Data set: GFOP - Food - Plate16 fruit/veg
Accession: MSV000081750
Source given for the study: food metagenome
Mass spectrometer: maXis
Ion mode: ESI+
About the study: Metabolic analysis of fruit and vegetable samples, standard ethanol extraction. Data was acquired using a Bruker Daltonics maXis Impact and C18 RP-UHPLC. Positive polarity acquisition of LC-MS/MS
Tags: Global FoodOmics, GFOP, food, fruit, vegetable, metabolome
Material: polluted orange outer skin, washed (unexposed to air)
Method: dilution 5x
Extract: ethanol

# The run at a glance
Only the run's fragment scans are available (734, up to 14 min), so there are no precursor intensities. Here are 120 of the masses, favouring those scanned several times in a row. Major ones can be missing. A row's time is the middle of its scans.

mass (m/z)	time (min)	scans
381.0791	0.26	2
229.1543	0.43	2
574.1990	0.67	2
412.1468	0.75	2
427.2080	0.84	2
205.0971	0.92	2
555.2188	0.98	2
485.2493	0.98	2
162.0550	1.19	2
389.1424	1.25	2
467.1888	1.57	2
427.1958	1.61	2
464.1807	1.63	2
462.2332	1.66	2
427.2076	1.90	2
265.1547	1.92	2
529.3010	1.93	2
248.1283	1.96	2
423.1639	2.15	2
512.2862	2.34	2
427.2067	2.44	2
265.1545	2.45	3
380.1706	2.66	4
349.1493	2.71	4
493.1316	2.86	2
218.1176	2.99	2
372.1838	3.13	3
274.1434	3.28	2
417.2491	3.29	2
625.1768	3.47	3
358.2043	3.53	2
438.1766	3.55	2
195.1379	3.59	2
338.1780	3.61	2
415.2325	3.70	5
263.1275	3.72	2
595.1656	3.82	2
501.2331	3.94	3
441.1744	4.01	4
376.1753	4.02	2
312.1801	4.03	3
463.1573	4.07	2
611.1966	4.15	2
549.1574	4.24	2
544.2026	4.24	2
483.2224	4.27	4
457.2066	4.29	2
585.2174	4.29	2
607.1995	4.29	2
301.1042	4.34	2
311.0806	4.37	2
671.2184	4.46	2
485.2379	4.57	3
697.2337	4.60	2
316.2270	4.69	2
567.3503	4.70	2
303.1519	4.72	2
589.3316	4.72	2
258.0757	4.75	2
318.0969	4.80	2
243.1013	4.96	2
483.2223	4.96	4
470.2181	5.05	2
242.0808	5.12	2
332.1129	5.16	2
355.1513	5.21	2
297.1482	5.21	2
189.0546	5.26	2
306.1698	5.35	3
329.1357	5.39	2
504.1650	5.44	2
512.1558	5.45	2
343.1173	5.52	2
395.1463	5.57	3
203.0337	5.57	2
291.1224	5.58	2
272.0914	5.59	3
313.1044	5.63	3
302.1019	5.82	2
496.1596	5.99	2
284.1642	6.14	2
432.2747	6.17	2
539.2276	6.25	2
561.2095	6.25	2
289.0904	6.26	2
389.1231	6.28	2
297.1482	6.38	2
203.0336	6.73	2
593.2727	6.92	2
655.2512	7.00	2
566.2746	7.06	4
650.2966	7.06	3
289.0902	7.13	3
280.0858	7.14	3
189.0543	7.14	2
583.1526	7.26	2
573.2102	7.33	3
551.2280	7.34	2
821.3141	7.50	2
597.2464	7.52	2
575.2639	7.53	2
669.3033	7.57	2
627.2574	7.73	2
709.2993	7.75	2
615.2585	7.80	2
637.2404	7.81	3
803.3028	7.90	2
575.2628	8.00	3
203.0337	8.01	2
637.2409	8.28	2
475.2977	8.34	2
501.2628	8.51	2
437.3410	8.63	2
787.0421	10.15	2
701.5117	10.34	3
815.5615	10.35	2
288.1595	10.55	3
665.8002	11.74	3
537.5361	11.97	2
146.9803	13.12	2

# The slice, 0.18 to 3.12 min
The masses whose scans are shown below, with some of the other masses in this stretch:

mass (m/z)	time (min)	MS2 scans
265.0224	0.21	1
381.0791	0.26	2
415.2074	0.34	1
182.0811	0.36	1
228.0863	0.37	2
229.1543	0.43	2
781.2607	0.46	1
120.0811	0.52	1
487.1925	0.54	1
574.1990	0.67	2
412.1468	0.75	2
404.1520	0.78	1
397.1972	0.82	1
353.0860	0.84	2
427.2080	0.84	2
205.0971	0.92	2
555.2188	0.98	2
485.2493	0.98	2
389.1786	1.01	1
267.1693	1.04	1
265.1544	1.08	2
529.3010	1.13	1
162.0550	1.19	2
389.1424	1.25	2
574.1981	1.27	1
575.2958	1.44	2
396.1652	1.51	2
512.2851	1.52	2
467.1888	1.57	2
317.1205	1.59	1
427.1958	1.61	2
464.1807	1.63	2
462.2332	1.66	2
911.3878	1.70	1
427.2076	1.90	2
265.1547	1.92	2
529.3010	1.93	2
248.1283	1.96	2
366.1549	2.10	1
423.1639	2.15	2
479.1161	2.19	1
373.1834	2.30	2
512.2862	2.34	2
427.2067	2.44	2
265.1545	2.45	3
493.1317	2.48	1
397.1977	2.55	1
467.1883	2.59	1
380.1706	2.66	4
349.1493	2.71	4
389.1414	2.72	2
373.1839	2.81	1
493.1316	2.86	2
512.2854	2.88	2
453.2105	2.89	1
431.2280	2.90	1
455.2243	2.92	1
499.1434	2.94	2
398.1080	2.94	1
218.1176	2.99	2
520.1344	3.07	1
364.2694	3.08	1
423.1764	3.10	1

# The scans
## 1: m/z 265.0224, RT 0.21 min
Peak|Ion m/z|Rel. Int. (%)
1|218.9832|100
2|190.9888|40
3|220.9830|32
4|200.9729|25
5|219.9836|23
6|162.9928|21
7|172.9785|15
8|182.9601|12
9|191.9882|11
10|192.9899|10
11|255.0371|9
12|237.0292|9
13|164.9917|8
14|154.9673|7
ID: Likely inorganic or metal-containing ion. Confidence 0.80.

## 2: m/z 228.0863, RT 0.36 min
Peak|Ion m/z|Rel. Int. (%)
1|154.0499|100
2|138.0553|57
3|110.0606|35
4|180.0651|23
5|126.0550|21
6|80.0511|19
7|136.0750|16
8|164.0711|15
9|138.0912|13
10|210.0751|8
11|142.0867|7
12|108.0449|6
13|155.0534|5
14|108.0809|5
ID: Ion formula C10H14NO5+; adduct and structure open. Confidence 0.99.
Fragment ions:
108.0449 C6H6NO+ (loss of C4H8O4)
108.0809 C7H10N+ (loss of C3H4O5)
110.0606 C6H8NO+ (loss of C4H6O4)
126.0550 C6H8NO2+ (loss of C4H6O3)
136.0750 C8H10NO+ (loss of C2H4O4)
138.0553 C7H8NO2+ (loss of C3H6O3)
138.0912 C8H12NO+ (loss of C2H2O4)
142.0867 C7H12NO2+ (loss of C3H2O3)
154.0499 C7H8NO3+ (loss of C3H6O2)
164.0711 C9H10NO2+ (loss of CH2O2 + H2O)
180.0651 C9H10NO3+ (loss of CH4O2)

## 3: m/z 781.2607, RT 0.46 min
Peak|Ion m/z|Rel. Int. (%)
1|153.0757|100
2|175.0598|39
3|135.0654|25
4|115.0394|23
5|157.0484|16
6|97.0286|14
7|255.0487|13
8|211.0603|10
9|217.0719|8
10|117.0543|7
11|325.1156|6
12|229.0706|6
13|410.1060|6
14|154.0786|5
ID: Best ion formula, uncertain: C29H49O24+. Confidence 0.55.
Fragment ions:
97.0286 C5H5O2+
115.0394 C5H7O3+
117.0543 C5H9O3+
135.0654 C5H11O4+
153.0757 C5H13O5+
175.0598 C7H11O5+
211.0603 C10H11O5+
229.0706 C10H13O6+

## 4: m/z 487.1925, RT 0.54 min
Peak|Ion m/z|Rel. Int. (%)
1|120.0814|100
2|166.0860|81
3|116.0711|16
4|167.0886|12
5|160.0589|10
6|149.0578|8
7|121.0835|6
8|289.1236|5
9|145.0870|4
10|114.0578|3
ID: Fragments with one fitting formula: 120.0814 C8H10N+, 116.0711 C5H10NO2+.

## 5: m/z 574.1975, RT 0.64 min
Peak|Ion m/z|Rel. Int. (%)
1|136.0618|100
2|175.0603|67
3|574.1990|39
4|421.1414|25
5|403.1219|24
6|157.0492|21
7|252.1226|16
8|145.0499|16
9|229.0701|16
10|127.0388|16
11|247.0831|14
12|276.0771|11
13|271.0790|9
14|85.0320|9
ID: Fragments with one fitting formula: 145.0499 C6H9O4+, 136.0618 C5H6N5+, 127.0388 C6H7O3+.

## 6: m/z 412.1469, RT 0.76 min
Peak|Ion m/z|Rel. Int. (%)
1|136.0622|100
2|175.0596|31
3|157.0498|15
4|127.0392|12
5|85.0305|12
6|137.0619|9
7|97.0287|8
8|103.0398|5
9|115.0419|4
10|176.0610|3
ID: Best ion formula, uncertain: C16H22N5O8+. Confidence 0.59.
Fragment ions:
97.0287 C5H5O2+
103.0398 C4H7O3+
127.0392 C6H7O3+
136.0622 C5H6N5+
157.0498 C7H9O4+
175.0596 C7H11O5+

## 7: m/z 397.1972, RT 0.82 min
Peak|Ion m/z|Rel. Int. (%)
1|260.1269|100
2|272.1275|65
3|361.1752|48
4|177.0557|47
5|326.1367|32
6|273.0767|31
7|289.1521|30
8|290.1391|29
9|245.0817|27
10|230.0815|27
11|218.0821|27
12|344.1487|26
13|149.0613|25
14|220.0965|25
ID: Best ion formula, uncertain: C19H29N2O7+. Confidence 0.69.
Fragment ions:
177.0557 C10H9O3+
218.0821 C12H12NO3+ (loss of C7H17NO4)
220.0965 C12H14NO3+ (loss of C7H15NO4)
272.1275 C16H18NO3+
290.1391 C16H20NO4+ (loss of C3H9NO3)
326.1367 C16H22O7+•
344.1487 C19H22NO5+ (loss of 2 H2O + NH3)
361.1752 C19H25N2O5+ (loss of 2 H2O)

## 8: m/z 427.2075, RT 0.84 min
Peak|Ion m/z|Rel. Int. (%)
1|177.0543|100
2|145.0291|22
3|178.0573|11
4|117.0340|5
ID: Ion C20H31N2O8+, likely [M+H]+ of C20H30N2O8; structure open. Confidence 0.93. Likely class: Cinnamic acids and derivatives.
Fragment ions:
117.0340 C8H5O+
145.0291 C9H5O2+
177.0543 C10H9O3+
Possible structures for C20H30N2O8 [M+H]+ (probability):
COc1cc(C=CC(=O)NCCCCNCC(=O)C(O)C(O)C(O)CO)ccc1O (in silico) (21%)
something else (79%)

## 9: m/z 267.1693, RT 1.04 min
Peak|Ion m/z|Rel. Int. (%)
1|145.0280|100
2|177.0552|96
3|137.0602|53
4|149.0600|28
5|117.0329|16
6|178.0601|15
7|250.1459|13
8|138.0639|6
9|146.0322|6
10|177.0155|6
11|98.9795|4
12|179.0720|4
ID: Best ion formula, uncertain: C14H23N2O3+. Confidence 0.68.
Fragment ions:
117.0329 C8H5O+
137.0602 C8H9O2+ (loss of C6H14N2O)
145.0280 C9H5O2+
149.0600 C9H9O2+ (loss of C5H14N2O)
Possible structures (probability):
COc1cc(CCC(=O)NCCCCN)ccc1O as [M+H]+ (15%)
COc1cc(C=CC(=O)NCC(C)C)ccc1O as [M+NH4]+ (13%)
N-butyl-3-(4-hydroxy-3-methoxyphenyl)prop-2-enamide, CCCCNC(=O)C=Cc1ccc(O)c(OC)c1 as [M+NH4]+ (4%)
something else (68%)

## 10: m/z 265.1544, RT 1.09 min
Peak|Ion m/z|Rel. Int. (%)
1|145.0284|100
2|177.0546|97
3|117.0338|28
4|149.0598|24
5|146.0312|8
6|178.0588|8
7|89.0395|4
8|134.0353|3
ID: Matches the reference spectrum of Feruloylputrescine. Formula C14H20N2O3, ion [M+H]+, structure COc1cc(C=CC(=O)NCCCCN)ccc1O. Class: Phenylpropanoids and polyketides / Cinnamic acids and derivatives.
Fragment ions:
89.0395 C7H5+ (loss of C7H16N2O3)
117.0338 C8H5O+ (loss of C6H16N2O2)
145.0284 C9H5O2+
149.0598 C9H9O2+ from *C=Cc1ccc(O)c(OC)c1
177.0546 C10H9O3+ feruloyl acylium

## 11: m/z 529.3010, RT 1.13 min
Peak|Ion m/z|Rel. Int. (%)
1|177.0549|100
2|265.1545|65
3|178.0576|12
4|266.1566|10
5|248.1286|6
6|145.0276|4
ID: Appears at about the same time as scan 10, and together they fit one molecule, C14H20N2O3, as [M+H]+ there and [2M+H]+ here. The ion is then C28H41N4O6+.
Fragment ions:
145.0276 C9H5O2+
177.0549 C10H9O3+
248.1286 C14H18NO3+
265.1545 C14H21N2O3+

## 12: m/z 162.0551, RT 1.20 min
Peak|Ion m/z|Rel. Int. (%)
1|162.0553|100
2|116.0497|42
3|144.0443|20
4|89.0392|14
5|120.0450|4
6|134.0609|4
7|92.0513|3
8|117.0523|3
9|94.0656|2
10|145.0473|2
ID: Ion C9H8NO2+, likely [M+H]+ of C9H7NO2; structure open. Confidence 1.00. Likely class: Quinolines and derivatives.
Fragment ions:
89.0392 C7H5+ (loss of C2H3NO2)
116.0497 C8H6N+ (loss of CH2O2)
120.0450 C7H6NO+ (loss of C2H2O)
134.0609 C8H8NO+ (loss of CO)
144.0443 C9H6NO+ (loss of H2O)
162.0553 C9H8NO2+ precursor

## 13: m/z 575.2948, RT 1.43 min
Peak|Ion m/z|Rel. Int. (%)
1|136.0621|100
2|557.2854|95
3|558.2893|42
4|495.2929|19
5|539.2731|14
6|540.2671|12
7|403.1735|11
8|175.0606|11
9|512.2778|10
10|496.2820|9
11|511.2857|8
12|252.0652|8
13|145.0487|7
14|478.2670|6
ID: Precursor loses H2O to 557.2854, 2 H2O to 539.2731. Fragments with one fitting formula: 136.0621 C5H6N5+.

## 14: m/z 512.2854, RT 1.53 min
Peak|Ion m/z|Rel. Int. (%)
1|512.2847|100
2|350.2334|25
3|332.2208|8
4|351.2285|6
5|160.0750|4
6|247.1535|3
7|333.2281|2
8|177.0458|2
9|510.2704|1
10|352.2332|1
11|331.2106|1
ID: Ion C26H42NO9+, likely [M+H]+ of C26H41NO9; structure open. Confidence 0.76.
Fragment ions:
160.0750 C10H10NO+
247.1535 C12H23O5+
331.2106 C17H31O6+ (loss of C9H11NO3)
333.2281 C17H33O6+ (loss of C9H9NO3)
350.2334 C20H32NO4+ (loss of C6H10O5)
512.2847 C26H42NO9+ precursor

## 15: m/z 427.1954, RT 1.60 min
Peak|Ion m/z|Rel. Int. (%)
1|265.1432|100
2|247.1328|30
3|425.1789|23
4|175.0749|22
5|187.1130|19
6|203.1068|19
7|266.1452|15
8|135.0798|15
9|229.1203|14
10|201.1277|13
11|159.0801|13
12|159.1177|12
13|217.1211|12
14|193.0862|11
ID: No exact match. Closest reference: a known compound, CC(C=CC1(O)C2(C)COC1(C)CC(OC1OC(CO)C(O)C(O)C1O)C2)=CC(=O)O ([M+H]+ 445.2068), shifted by -18.0106 (-H2O). (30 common, 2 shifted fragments) That gives C21H31O9+. The formula is firmer than the structure.
Fragment ions:
135.0798 C9H11O+
159.0801 C11H11O+
159.1177 C12H15+
175.0749 C11H11O2+
193.0862 C11H13O3+
201.1277 C14H17O+
247.1328 C15H19O3+ (loss of C6H12O6)
265.1432 C15H21O4+ (loss of C6H10O5)

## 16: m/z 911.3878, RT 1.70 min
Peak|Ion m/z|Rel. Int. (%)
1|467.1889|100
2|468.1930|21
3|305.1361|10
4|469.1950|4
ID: Best ion formula, uncertain: C42H64NaO20+. Confidence 0.89.
Fragment ions:
305.1361 C15H22NaO5+
467.1889 C21H32NaO10+

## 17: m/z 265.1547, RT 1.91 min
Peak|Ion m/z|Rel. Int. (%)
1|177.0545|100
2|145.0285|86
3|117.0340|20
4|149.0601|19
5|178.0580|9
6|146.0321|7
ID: Putatively Feruloylputrescine (C14H20N2O3, [M+H]+): COc1cc(C=CC(=O)NCCCCN)ccc1O.
Fragment ions:
117.0340 C8H5O+ (loss of C6H16N2O2)
145.0285 C9H5O2+
149.0601 C9H9O2+ from *C=Cc1ccc(O)c(OC)c1
177.0545 C10H9O3+ feruloyl acylium

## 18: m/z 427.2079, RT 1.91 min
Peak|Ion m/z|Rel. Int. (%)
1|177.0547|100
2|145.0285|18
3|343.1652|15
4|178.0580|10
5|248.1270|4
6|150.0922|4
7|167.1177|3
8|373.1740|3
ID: Ion C20H31N2O8+, likely [M+H]+ of C20H30N2O8; structure open. Confidence 0.95. Likely class: Cinnamic acids and derivatives.
Fragment ions:
145.0285 C9H5O2+
177.0547 C10H9O3+
343.1652 C19H23N2O4+
Possible structures for C20H30N2O8 [M+H]+ (probability):
COc1cc(C=CC(=O)NCCCCNCC(=O)C(O)C(O)C(O)CO)ccc1O (in silico) (21%)
something else (79%)

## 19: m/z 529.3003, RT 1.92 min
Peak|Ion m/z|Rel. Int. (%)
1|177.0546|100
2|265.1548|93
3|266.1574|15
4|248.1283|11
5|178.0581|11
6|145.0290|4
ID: Elutes with scan 17, and together they fit one molecule, C14H20N2O3, as [M+H]+ there and [2M+H]+ here. The ion is then C28H41N4O6+.
Fragment ions:
145.0290 C9H5O2+
177.0546 C10H9O3+
248.1283 C14H18NO3+
265.1548 C14H21N2O3+

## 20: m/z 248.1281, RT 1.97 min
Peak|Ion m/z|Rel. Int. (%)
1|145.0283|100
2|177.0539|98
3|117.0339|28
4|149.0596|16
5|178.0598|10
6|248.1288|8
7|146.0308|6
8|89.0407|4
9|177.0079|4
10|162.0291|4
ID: Ion formula C14H18NO3+; adduct and structure open. Confidence 1.00.
Fragment ions:
117.0339 C8H5O+ (loss of C6H13NO2)
145.0283 C9H5O2+ (loss of C5H13NO)
149.0596 C9H9O2+ (loss of C5H9NO)
177.0539 C10H9O3+ (loss of C4H9N)
248.1288 C14H18NO3+ precursor

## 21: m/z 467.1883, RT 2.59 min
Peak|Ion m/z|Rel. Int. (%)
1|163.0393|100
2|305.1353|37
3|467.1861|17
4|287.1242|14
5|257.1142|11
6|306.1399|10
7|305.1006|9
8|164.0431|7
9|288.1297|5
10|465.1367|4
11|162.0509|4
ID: Precursor loses C6H10O5 to 305.1353, C6H12O6 to 287.1242.

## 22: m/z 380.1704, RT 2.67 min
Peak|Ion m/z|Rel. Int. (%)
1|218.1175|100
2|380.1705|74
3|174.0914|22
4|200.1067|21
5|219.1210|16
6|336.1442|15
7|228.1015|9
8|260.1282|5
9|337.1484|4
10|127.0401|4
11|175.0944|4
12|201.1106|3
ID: Ion C19H26NO7+, likely [M+H]+ of C19H25NO7; structure open. Confidence 0.97.
Fragment ions:
174.0914 C11H12NO+
200.1067 C13H14NO+ (loss of C6H12O6)
218.1175 C13H16NO2+ (loss of C6H10O5)
228.1015 C14H14NO2+ (loss of C5H12O5)
260.1282 C15H18NO3+ (loss of C4H8O4)
336.1442 C17H22NO6+ (loss of C2H4O)
380.1705 C19H26NO7+ precursor

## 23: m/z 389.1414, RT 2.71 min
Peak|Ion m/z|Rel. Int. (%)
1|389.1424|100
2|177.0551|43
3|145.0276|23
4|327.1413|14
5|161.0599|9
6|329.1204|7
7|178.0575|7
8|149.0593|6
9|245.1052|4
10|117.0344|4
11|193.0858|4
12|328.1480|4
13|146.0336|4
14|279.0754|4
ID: Ion C15H26NaO10+, likely [M+Na]+ of C15H26O10; structure open. Confidence 0.96.
Fragment ions:
117.0344 C8H5O+
145.0276 C9H5O2+
149.0593 C9H9O2+
161.0599 C10H9O2+
177.0551 C10H9O3+
193.0858 C11H13O3+
327.1413 C14H24NaO7+ (loss of CH2O3)
329.1204 C13H22NaO8+ (loss of C2H4O2)
389.1424 C15H26NaO10+ precursor
Possible structures for C15H26O10 [M+Na]+ (probability):
CC(C)OC1OC(COC(=O)CC(C)(O)CC(=O)O)C(O)C(O)C1O (21%)
CC(C)OC1OC(CO)C(OC(=O)CC(C)(O)CC(=O)O)C(O)C1O (5%)
something else (74%)

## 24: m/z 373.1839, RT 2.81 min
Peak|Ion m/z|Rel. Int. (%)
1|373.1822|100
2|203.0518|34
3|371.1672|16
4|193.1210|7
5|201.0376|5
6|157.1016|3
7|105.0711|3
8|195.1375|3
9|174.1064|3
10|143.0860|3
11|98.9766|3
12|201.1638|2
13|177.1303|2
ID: Ion C16H30NaO8+, likely [M+Na]+ of C16H30O8; structure open. Confidence 0.95. Likely class: Fatty Acyls.
Fragment ions:
143.0860 C11H11+
157.1016 C12H13+
195.1375 C12H19O2+
201.0376 C6H10NaO6+ (loss of C10H20O2)
201.1638 C15H21+
203.0518 C6H12NaO6+ (loss of C10H18O2)
373.1822 C16H30NaO8+ precursor

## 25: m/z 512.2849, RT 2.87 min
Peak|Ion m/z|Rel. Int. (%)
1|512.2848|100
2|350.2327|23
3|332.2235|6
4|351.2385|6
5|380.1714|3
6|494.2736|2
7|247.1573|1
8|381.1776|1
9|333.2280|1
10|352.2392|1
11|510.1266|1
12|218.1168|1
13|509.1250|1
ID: Best ion formula, uncertain: C26H42NO9+. Confidence 0.90.
Fragment ions:
332.2235 C20H30NO3+ (loss of C6H12O6)
350.2327 C20H32NO4+ (loss of C6H10O5)
380.1714 C19H26NO7+ (loss of C7H16O2)
494.2736 C26H40NO8+ (loss of H2O)
512.2848 C26H42NO9+ precursor

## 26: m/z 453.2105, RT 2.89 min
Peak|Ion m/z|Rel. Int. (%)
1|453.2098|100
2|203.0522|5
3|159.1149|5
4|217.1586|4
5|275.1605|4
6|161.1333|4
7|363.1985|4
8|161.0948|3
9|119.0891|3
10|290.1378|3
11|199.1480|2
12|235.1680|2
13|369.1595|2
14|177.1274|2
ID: Ion C21H34NaO9+, likely [M+Na]+ of C21H34O9; structure open. Confidence 0.90. Likely class: Prenol lipids. Another ion of the same compound would help confirm this.
Fragment ions:
161.0948 C9H14NaO+
161.1333 C12H17+
177.1274 C12H17O+
199.1480 C15H19+
203.0522 C6H12NaO6+
217.1586 C15H21O+
235.1680 C13H24NaO2+
453.2098 C21H34NaO9+ precursor

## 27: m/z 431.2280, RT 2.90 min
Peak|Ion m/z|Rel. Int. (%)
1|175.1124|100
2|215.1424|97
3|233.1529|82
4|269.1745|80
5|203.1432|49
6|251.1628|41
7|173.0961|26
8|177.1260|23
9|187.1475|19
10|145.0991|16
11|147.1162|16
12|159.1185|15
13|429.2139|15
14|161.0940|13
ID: Appears at about the same time as scan 26, and together they fit one molecule, C21H34O9, as [M+Na]+ there and [M+H]+ here. That would make the ion C21H35O9+.
Fragment ions:
147.1162 C11H15+
173.0961 C12H13O+
175.1124 C12H15O+
187.1475 C14H19+
203.1432 C14H19O+
215.1424 C15H19O+
233.1529 C15H21O2+ (loss of C6H14O7)
269.1745 C15H25O4+ (loss of C6H10O5)

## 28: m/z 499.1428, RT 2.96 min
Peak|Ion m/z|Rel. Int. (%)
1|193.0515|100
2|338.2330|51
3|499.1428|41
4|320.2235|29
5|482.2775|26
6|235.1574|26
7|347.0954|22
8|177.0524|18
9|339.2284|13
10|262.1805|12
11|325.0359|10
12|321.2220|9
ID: Ion formula C20H28NaO13+; adduct and structure open. This scan alone may not settle the call. Much of the strong signal is not assigned to this ion.

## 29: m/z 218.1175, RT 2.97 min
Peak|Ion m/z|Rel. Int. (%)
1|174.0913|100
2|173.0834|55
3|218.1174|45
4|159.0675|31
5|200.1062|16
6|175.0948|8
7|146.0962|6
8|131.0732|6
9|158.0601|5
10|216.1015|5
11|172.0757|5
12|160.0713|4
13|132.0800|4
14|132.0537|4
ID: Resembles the [M]+ spectrum of Pycnarrhine (COc1cc2c(cc1O)C=[N+](C)CC2, m/z 192.1019); the precursor differs by +C2H2. (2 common, 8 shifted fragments) Ion formula C13H16NO2+. The scaffold is a hypothesis.
Fragment ions:
132.0800 C9H10N+ (loss of C4H6O2)
146.0962 C10H12N+ (loss of C3H4O2)
158.0601 C10H8NO+ (loss of C3H8O)
159.0675 C10H9NO+•
172.0757 C11H10NO+ (loss of C2H6O)
173.0834 C11H11NO+•
174.0913 C11H12NO+ (loss of C2H4O)
218.1174 C13H16NO2+ precursor

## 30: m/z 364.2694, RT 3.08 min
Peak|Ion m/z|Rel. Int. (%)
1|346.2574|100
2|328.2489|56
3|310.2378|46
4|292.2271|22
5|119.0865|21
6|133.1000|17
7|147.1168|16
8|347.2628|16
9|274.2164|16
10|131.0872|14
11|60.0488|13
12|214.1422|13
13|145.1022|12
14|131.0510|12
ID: Precursor loses 2 H2O to 328.2489, 3 H2O to 310.2378. Fragments with one fitting formula: 147.1168 C11H15+.

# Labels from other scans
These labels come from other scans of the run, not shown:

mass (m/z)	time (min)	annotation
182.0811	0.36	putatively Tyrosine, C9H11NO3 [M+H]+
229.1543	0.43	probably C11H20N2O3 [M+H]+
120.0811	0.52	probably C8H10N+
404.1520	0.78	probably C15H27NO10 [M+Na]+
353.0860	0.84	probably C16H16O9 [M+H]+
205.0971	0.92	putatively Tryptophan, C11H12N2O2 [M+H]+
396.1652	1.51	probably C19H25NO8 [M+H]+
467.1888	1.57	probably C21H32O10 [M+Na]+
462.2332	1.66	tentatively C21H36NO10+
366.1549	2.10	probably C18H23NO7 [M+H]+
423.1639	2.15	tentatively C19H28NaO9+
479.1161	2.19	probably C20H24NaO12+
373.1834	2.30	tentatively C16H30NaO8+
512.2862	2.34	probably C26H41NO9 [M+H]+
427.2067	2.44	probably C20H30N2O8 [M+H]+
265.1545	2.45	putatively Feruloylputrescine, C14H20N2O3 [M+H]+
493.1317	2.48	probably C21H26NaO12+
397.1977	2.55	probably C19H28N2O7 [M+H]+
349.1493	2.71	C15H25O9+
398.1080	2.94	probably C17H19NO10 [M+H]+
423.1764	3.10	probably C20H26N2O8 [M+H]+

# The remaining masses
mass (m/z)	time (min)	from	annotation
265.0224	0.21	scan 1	probably an inorganic or metal-containing ion
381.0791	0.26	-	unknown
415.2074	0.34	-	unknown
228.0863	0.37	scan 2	C10H14NO5+
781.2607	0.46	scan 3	tentatively C29H49O24+
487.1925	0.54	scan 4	unknown
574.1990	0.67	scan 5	unknown
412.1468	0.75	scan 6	tentatively C16H22N5O8+
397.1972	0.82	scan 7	tentatively C19H29N2O7+
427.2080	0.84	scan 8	probably C20H30N2O8 [M+H]+
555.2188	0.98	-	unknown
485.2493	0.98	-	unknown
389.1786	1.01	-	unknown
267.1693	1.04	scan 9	tentatively C14H23N2O3+
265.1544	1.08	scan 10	putatively Feruloylputrescine, C14H20N2O3 [M+H]+
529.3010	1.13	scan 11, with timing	probably [2M+H]+ of the molecule that gives 265.1544 (putatively Feruloylputrescine)
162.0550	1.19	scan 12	probably C9H7NO2 [M+H]+
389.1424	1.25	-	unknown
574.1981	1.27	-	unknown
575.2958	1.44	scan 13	unknown
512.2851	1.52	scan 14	probably C26H41NO9 [M+H]+
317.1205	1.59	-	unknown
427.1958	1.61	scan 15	C21H31O9+
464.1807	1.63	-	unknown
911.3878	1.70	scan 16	tentatively C42H64NaO20+
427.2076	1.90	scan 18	probably C20H30N2O8 [M+H]+
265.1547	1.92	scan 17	putatively Feruloylputrescine, C14H20N2O3 [M+H]+
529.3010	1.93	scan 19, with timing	probably [2M+H]+ of the molecule that gives 265.1547 (putatively Feruloylputrescine)
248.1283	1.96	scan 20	C14H18NO3+
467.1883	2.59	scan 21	unknown
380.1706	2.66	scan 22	probably C19H25NO7 [M+H]+
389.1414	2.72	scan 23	probably C15H26O10 [M+Na]+
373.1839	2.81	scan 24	probably C16H30O8 [M+Na]+
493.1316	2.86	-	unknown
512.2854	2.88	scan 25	tentatively C26H42NO9+
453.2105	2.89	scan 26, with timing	probably [M+Na]+ of the molecule that gives 431.2280 (C21H34O9)
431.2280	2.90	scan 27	probably C21H34O9 [M+H]+
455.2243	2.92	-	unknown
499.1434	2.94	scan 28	probably C20H28NaO13+ (the spectrum may be mixed)
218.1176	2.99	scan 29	C13H16NO2+
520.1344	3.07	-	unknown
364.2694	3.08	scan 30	unknown

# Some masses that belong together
- At 1.08 min, 2 masses probably come from one molecule, putatively Feruloylputrescine (C14H20N2O3): 265.1544 [M+H]+ and 529.3010 [2M+H]+.
- At 1.92 min, 2 masses probably come from one molecule, putatively Feruloylputrescine (C14H20N2O3): 265.1547 [M+H]+ and 529.3010 [2M+H]+.
- At 2.90 min, 2 masses probably come from one molecule, C21H34O9: 431.2280 [M+H]+ and 453.2105 [M+Na]+.